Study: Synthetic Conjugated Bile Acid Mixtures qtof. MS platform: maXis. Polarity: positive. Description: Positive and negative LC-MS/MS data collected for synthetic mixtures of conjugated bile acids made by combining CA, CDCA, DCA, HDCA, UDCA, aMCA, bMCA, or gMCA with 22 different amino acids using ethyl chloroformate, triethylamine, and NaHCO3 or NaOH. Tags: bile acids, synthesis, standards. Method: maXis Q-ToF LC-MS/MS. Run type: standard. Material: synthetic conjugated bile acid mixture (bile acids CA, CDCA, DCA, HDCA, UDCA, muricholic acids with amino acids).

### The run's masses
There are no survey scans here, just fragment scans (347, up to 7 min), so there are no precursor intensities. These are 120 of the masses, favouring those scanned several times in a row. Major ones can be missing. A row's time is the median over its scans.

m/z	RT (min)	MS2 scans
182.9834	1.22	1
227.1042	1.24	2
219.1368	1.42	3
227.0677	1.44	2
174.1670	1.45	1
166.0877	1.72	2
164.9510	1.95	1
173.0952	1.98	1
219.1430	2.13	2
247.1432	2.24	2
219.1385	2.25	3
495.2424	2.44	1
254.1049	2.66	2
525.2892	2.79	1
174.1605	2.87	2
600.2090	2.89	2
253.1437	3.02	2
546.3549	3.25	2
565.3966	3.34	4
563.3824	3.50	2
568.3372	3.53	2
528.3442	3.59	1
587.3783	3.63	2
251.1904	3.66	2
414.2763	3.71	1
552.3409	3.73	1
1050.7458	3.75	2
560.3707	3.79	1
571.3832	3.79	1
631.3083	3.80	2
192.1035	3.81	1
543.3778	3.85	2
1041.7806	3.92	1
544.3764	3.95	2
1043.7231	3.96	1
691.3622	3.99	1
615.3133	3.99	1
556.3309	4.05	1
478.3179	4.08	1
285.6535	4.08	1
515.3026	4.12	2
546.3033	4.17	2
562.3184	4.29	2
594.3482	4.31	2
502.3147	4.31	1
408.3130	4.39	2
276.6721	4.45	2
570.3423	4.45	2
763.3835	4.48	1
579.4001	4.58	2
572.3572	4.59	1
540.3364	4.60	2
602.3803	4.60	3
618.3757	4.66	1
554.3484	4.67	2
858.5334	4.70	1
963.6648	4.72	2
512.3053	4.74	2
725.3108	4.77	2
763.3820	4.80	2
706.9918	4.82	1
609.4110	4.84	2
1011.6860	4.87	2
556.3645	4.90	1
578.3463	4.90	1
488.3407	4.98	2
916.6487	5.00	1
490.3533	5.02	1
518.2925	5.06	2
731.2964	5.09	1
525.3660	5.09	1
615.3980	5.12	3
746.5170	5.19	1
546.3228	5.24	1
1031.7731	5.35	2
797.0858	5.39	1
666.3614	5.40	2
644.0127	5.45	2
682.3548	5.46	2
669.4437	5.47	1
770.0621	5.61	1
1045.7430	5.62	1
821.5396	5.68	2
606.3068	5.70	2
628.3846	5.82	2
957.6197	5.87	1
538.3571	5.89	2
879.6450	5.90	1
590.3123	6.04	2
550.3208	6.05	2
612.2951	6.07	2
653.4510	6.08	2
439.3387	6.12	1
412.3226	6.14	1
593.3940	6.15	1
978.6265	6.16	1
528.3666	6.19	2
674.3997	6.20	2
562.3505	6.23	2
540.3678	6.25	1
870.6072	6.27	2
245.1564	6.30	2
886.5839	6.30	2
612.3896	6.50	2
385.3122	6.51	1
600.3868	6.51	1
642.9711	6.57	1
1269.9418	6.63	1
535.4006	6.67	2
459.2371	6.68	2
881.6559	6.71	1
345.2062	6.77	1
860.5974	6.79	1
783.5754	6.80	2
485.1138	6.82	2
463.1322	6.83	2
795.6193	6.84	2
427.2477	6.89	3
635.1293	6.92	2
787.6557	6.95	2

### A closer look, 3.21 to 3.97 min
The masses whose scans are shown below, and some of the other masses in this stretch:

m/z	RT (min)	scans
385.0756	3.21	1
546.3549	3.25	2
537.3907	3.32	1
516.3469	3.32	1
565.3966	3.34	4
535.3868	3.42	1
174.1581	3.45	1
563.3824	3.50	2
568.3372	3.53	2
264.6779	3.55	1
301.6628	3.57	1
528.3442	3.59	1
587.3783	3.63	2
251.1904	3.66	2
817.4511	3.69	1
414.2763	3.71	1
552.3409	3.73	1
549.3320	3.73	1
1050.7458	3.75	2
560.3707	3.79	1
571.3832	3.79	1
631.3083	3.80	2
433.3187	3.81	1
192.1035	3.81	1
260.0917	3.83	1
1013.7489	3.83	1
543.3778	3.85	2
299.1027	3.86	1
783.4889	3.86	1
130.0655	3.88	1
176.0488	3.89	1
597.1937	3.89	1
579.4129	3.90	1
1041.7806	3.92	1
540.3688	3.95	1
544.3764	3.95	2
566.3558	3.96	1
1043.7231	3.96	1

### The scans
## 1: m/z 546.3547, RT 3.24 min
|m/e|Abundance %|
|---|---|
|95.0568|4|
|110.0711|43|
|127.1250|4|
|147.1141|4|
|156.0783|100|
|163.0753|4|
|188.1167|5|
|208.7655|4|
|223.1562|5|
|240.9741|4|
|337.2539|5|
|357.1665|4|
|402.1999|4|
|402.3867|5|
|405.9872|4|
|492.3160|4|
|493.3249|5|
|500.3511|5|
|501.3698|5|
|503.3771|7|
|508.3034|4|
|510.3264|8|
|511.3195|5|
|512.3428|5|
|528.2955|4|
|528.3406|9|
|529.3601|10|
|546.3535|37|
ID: Ion formula C30H48N3O6+; adduct and structure open. Confidence 0.99.
Peaks: 546.3535 = C30H48N3O6+ precursor; 511.3195 = C30H43N2O5+ (H2O + NH3 lost); 500.3511 = C29H46N3O4+ (CH2O2 lost); 223.1562 = C10H23O5+; 156.0783 = C6H10N3O2+; 147.1141 = C6H15N2O2+; 127.1250 = C7H15N2+; 110.0711 = C5H8N3+

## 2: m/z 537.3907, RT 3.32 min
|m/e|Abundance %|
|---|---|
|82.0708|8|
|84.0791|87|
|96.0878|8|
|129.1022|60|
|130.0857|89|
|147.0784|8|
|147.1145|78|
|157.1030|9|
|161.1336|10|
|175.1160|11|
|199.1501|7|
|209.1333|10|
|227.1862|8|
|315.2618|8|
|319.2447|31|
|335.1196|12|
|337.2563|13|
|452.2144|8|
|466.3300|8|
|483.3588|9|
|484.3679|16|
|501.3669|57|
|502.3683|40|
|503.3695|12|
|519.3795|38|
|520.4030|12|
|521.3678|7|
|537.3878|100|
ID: C30H53N2O6+; most likely C30H52N2O6 as [M+H]+. No structure assigned. Confidence 0.91.
Peaks: 537.3878 = C30H53N2O6+ precursor; 519.3795 = C30H51N2O5+ (H2O lost); 501.3669 = C30H49N2O4+ (2 H2O lost); 484.3679 = C27H50NO6+ (C3H3N lost); 483.3588 = C30H47N2O3+ (3 H2O lost); 209.1333 = C16H17+; 199.1501 = C15H19+; 161.1336 = C12H17+; 157.1030 = C12H13+; 147.1145 = C6H15N2O2+; 147.0784 = C5H11N2O3+; 130.0857 = C6H12NO2+; 129.1022 = C6H13N2O+

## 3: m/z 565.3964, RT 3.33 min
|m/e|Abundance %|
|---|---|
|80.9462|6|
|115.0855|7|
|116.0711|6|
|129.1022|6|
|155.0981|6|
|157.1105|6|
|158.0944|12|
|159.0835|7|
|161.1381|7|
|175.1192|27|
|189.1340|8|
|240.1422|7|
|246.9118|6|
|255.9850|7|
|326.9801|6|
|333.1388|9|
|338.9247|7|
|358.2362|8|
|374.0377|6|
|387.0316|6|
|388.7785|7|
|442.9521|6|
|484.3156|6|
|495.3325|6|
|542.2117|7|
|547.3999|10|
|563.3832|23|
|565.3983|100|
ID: Ion formula C30H53N4O6+; adduct and structure open. This scan alone may not settle the call.

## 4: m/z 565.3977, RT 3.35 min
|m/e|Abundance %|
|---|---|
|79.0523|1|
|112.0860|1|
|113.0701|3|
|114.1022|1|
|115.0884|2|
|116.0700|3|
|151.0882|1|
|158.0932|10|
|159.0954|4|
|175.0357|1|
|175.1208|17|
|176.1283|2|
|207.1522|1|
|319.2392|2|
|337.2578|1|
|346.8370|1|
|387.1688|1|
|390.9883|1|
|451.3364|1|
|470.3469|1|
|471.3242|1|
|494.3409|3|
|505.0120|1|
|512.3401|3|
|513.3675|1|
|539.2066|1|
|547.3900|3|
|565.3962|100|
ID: Likely Arg-CA, CC(CCC(=O)NC(CCCNC(=N)N)C(=O)O)C1CCC2C3C(O)CC4CC(O)CCC4(C)C3CC(O)C12C or a close isomer (C30H52N4O6, [M+H]+). Confidence 0.84.
Peaks: 565.3962 = C30H53N4O6+ precursor; 547.3900 = C30H51N4O5+ (H2O lost); 513.3675 = C26H49N4O6+ (C4H4 lost); 494.3409 = C30H44N3O3+; 470.3469 = C26H48NO6+ (C4H5N3 lost); 451.3364 = C29H43N2O2+; 337.2578 = C17H37O6+; 319.2392 = C19H31N2O2+; 207.1522 = C12H19N2O+; 176.1283 = C8H18NO3+; 175.1208 = C6H15N4O2+; 175.0357 = C5H7N2O5+; 158.0932 = C6H12N3O2+; 151.0882 = C8H11N2O+; 115.0884 = C5H11N2O+; 114.1022 = C5H12N3+

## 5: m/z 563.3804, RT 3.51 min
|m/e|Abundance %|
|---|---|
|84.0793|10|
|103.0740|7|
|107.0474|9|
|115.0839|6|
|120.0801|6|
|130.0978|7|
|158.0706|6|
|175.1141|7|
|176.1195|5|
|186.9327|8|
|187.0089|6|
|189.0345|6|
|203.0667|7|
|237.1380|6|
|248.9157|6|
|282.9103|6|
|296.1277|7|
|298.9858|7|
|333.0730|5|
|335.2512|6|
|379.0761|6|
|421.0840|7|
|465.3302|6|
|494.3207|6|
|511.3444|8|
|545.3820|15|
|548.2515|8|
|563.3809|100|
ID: Ion formula C30H51N4O6+; adduct and structure open. This scan alone may not settle the call.

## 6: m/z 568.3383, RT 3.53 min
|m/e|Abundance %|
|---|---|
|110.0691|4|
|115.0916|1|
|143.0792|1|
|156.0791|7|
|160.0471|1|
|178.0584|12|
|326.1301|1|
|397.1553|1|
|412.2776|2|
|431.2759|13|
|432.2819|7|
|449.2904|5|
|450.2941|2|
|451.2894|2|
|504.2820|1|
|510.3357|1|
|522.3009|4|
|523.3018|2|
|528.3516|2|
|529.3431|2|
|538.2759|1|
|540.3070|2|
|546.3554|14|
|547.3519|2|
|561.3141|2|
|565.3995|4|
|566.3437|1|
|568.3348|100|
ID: Ion formula C30H47N3NaO6+; adduct and structure open. Confidence 0.99. Class: Steroids and steroid derivatives.
Peaks: 568.3348 = C30H47N3NaO6+ precursor; 540.3070 = C28H43N3NaO6+ (C2H4 lost); 528.3516 = C30H46N3O5+ (HNaO lost); 522.3009 = C28H41N3NaO5+ (C2H6O lost); 451.2894 = C29H39O4+; 432.2819 = C22H39N3NaO4+ (C8H8O2 lost); 178.0584 = C6H9N3NaO2+; 143.0792 = C4H12N2NaO2+; 110.0691 = C3H9N3Na+

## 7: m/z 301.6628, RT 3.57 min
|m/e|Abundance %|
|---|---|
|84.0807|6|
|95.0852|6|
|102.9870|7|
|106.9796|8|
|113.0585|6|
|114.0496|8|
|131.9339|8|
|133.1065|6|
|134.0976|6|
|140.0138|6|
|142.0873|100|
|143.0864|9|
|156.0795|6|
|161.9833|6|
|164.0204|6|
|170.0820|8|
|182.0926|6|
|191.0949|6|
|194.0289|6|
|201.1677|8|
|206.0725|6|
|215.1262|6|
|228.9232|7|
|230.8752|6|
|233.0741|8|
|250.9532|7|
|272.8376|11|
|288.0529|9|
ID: Fragments with one fitting formula: 84.0807 C5H10N+.

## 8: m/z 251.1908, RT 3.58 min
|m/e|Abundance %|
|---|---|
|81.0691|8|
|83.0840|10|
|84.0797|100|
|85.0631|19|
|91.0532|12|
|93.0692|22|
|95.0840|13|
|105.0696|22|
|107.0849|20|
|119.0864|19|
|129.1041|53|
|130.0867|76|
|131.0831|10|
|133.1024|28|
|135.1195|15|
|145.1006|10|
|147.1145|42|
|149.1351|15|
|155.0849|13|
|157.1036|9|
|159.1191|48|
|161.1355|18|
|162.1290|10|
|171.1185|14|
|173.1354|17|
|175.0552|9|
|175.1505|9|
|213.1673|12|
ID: Fragments with one fitting formula: 129.1041 C6H13N2O+.

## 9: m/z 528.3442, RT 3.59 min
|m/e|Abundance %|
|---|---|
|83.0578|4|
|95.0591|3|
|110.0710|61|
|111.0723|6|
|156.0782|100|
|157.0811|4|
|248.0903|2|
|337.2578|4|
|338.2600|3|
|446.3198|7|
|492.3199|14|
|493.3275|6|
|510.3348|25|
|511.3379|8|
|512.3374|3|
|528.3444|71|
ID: Ion formula C30H46N3O5+; adduct and structure open. Confidence 1.00.
Peaks: 528.3444 = C30H46N3O5+ precursor; 510.3348 = C30H44N3O4+ (H2O lost); 446.3198 = C29H40N3O+; 337.2578 = C24H33O+ (C6H13N3O4 lost); 156.0782 = C6H10N3O2+; 110.0710 = C5H8N3+

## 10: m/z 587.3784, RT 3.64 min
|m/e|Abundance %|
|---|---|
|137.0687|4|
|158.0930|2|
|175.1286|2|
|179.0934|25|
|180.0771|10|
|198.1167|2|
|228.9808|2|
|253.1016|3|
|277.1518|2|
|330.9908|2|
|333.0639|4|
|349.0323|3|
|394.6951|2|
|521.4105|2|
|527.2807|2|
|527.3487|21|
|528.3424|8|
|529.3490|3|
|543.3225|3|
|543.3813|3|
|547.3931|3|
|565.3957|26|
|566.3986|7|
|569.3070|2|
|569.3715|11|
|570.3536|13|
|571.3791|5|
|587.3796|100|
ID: C30H52N4NaO6+; most likely C30H52N4O6 as [M+Na]+. No structure assigned. Confidence 0.76.
Peaks: 587.3796 = C30H52N4NaO6+ precursor; 570.3536 = C30H49N3NaO6+ (NH3 lost); 569.3715 = C30H50N4NaO5+ (H2O lost); 547.3931 = C30H51N4O5+ (HNaO lost); 543.3225 = C27H44N4NaO6+ (C3H8 lost); 527.3487 = C29H48N2NaO5+ (CH4N2O lost); 158.0930 = C6H12N3O2+

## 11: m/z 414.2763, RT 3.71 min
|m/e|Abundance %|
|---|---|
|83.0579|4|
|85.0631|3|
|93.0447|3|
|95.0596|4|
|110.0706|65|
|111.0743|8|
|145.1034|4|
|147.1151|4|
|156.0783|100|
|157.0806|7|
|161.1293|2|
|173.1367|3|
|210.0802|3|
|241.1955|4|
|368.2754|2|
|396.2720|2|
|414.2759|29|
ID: C24H36N3O3+; most likely C24H35N3O3 as [M+H]+. No structure assigned. Confidence 0.78.
Peaks: 414.2759 = C24H36N3O3+ precursor; 241.1955 = C18H25+ (C6H11N3O3 lost); 156.0783 = C6H10N3O2+; 147.1151 = C6H15N2O2+; 145.1034 = C11H13+; 110.0706 = C5H8N3+; 95.0596 = C5H7N2+

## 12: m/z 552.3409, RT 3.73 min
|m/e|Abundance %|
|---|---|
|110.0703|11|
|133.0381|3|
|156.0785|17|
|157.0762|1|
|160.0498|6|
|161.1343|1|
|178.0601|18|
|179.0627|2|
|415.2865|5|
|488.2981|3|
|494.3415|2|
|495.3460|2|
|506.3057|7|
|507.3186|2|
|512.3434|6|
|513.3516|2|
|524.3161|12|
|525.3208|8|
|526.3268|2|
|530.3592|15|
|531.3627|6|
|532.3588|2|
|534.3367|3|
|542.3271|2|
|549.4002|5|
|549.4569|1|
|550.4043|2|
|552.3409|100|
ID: His-CDCA, CC(CCC(=O)NC(Cc1cnc[nH]1)C(=O)O)C1CCC2C3C(O)CC4CC(O)CCC4(C)C3CCC12C or a close isomer (C30H47N3O5, [M+Na]+). Confidence 0.92.
Peaks: 552.3409 = C30H47N3NaO5+ precursor; 534.3367 = C30H45N3NaO4+ (H2O lost); 524.3161 = C28H43N3NaO5+ (C2H4 lost); 507.3186 = C29H44N2NaO4+ (CH3NO lost); 506.3057 = C28H41N3NaO4+ (C2H6O lost); 178.0601 = C6H9N3NaO2+; 161.1343 = C12H17+; 160.0498 = C6H7N3NaO+; 157.0762 = C10H9N2+; 133.0381 = C5H6N2NaO+; 110.0703 = C3H9N3Na+

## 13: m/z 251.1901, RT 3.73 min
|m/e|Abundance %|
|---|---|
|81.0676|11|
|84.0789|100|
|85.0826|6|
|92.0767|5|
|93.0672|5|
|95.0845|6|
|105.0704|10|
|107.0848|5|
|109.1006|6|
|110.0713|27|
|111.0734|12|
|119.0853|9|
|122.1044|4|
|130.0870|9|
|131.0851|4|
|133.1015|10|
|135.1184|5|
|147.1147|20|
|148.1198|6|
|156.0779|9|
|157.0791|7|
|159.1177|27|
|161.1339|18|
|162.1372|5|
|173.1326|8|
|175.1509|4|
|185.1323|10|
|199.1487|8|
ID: No confident match or formula.

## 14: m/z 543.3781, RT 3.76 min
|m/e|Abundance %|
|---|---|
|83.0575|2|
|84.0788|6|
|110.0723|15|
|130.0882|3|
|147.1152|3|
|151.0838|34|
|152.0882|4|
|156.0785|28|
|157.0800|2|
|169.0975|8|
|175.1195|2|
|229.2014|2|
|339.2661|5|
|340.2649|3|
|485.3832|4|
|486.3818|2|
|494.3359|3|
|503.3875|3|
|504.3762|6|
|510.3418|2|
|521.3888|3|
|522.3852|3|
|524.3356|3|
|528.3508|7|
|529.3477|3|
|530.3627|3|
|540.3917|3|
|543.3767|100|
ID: Likely Lys-CDCA, CC(CCC(=O)NC(CCCCN)C(=O)O)C1CCC2C3C(O)CC4CC(O)CCC4(C)C3CCC12C or a close isomer (C30H52N2O5, [M+Na]+). This scan alone may not settle the call. Confidence 0.80.
Peaks: 543.3767 = C30H52N2NaO5+ precursor; 504.3762 = C30H50NO5+ (H2NNa lost); 169.0975 = C8H13N2O2+; 156.0785 = C9H11NNa+; 151.0838 = C6H12N2NaO+; 130.0882 = C6H12NO2+; 83.0575 = C2H8N2Na+

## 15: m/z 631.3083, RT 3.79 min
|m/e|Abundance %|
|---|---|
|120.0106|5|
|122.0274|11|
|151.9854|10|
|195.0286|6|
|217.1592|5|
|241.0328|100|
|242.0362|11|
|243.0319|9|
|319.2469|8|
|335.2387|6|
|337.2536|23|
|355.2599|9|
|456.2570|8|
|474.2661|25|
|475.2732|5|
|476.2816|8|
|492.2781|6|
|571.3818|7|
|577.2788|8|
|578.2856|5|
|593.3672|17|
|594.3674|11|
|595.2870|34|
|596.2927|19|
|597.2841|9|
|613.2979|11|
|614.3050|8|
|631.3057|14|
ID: C30H51N2O8S2+; most likely C30H50N2O8S2 as [M+H]+. No structure assigned. This scan alone may not settle the call. Confidence 0.81.
Candidates for C30H50N2O8S2 [M+H]+, with the chance of each: 19% CC(CCC(=O)NC(CSSCC(N)C(=O)O)C(=O)O)C1CCC2C3C(O)CC4CC(O)CCC4(C)C3CC(O)C12C (in silico); 81% not listed
Peaks: 631.3057 = C30H51N2O8S2+ precursor; 613.2979 = C30H49N2O7S2+ (H2O lost); 595.2870 = C30H47N2O6S2+ (2 H2O lost); 578.2856 = C27H48NO8S2+ (C3H3N lost); 577.2788 = C30H45N2O5S2+ (3 H2O lost); 355.2599 = C19H35N2O4+; 217.1592 = C15H21O+; 151.9854 = C3H6NO2S2+; 122.0274 = C3H8NO2S+; 120.0106 = C3H6NO2S+

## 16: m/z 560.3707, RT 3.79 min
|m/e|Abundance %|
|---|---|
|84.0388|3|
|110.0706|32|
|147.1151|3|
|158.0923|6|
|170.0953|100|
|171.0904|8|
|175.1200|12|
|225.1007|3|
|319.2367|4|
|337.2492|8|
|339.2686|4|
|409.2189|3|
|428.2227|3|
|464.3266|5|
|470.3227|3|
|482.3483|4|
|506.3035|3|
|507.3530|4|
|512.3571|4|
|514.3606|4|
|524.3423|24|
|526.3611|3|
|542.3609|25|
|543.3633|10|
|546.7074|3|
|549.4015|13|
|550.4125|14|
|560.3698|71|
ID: Tentative composition C31H50N3O6+. Confidence 0.54.
Peaks: 560.3698 = C31H50N3O6+ precursor; 542.3609 = C31H48N3O5+ (H2O lost); 337.2492 = C19H33N2O3+; 158.0923 = C6H12N3O2+; 110.0706 = C5H8N3+

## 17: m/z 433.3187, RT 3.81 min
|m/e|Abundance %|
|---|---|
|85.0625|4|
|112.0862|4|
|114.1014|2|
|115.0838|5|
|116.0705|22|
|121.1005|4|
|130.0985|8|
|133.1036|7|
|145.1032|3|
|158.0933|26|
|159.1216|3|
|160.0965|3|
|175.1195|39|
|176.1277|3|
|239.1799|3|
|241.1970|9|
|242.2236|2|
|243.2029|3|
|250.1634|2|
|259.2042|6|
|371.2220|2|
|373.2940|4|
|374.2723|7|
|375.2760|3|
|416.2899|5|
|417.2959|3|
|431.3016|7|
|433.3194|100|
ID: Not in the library, but it fragments like FA 18:3 amide of arginine offset by -2.0157 = -H2. So [M+H]+ of C24H40N4O3. The scaffold is a hypothesis.
Peaks: 433.3194 = C24H41N4O3+ precursor; 416.2899 = C24H38N3O3+ (NH3 lost); 374.2723 = C23H36NO3+ (CH5N3 lost); 259.2042 = C13H27N2O3+ (C11H14N2 lost); 241.1970 = C18H25+ (C6H16N4O3 lost); 175.1195 = C6H15N4O2+; 158.0933 = C6H12N3O2+; 145.1032 = C11H13+; 133.1036 = C10H13+; 130.0985 = C5H12N3O+; 121.1005 = C9H13+; 116.0705 = C5H10NO2+; 112.0862 = C5H10N3+

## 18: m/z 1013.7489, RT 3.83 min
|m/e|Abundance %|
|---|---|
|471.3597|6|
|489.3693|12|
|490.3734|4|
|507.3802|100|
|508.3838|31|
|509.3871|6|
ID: Tentative composition C58H101N4O10+. This ion alone may not settle the call. Confidence 0.71.

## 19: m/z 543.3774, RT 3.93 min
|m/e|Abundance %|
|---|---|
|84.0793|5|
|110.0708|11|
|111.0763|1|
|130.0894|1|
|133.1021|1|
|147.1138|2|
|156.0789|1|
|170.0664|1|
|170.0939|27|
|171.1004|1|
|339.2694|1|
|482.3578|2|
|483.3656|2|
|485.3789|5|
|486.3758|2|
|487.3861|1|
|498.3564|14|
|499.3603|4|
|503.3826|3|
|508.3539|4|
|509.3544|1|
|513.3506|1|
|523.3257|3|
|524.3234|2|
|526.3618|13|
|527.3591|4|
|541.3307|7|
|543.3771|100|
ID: [M+Na]+, C30H52N2O5, CC(CCC(=O)NC(CCCCN)C(=O)O)C1CCC2C3C(O)CC4CC(O)CCC4(C)C3CCC12C, Lys-CDCA [level 2].
Peaks: 543.3771 = C30H52N2NaO5+ precursor; 498.3564 = C29H49NNaO4+ (CH3NO lost); 483.3656 = C30H47N2O3+; 171.1004 = C7H16NaO3+; 170.0939 = C10H13NNa+

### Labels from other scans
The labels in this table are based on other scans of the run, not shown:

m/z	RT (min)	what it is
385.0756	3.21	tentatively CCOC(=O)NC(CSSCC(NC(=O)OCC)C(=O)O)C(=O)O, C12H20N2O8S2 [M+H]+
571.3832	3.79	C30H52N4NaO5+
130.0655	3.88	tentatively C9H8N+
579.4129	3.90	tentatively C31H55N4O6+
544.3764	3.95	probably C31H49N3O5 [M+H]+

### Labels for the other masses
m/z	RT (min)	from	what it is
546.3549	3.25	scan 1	C30H48N3O6+
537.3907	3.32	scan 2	probably C30H52N2O6 [M+H]+
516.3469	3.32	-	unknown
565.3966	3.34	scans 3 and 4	likely Arg-CA or an isomer, C30H52N4O6 [M+H]+
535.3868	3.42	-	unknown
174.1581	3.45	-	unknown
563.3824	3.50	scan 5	probably C30H51N4O6+
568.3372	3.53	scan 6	C30H47N3NaO6+
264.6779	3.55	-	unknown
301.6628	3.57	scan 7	unknown
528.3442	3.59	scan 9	C30H46N3O5+
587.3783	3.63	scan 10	probably C30H52N4O6 [M+Na]+
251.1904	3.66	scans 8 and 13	unknown
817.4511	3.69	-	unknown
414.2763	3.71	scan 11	probably C24H35N3O3 [M+H]+
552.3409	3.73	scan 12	His-CDCA or an isomer, C30H47N3O5 [M+Na]+
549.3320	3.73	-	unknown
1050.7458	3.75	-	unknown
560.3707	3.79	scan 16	tentatively C31H50N3O6+
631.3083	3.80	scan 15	probably C30H50N2O8S2 [M+H]+
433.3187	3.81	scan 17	probably C24H40N4O3 [M+H]+
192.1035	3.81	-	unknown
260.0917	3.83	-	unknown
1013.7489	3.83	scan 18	tentatively C58H101N4O10+
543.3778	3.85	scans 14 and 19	likely Lys-CDCA or an isomer, C30H52N2O5 [M+Na]+
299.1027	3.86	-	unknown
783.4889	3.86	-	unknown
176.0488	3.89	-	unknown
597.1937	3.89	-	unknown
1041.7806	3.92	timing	probably [2M+H]+ of the molecule that gives 543.3778 (likely Lys-CDCA or an isomer)
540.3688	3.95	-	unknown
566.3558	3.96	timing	probably [M+Na]+ of the molecule that gives 544.3764 (C31H49N3O5)
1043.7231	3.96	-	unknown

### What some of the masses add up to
- At 3.85 min, 2 masses probably come from one molecule, likely Lys-CDCA or an isomer (C30H52N2O5): 543.3778 [M+Na]+ and 1041.7806 [2M+H]+.
- At 3.95 min, 2 masses probably come from one molecule, C31H49N3O5: 544.3764 [M+H]+ and 566.3558 [M+Na]+.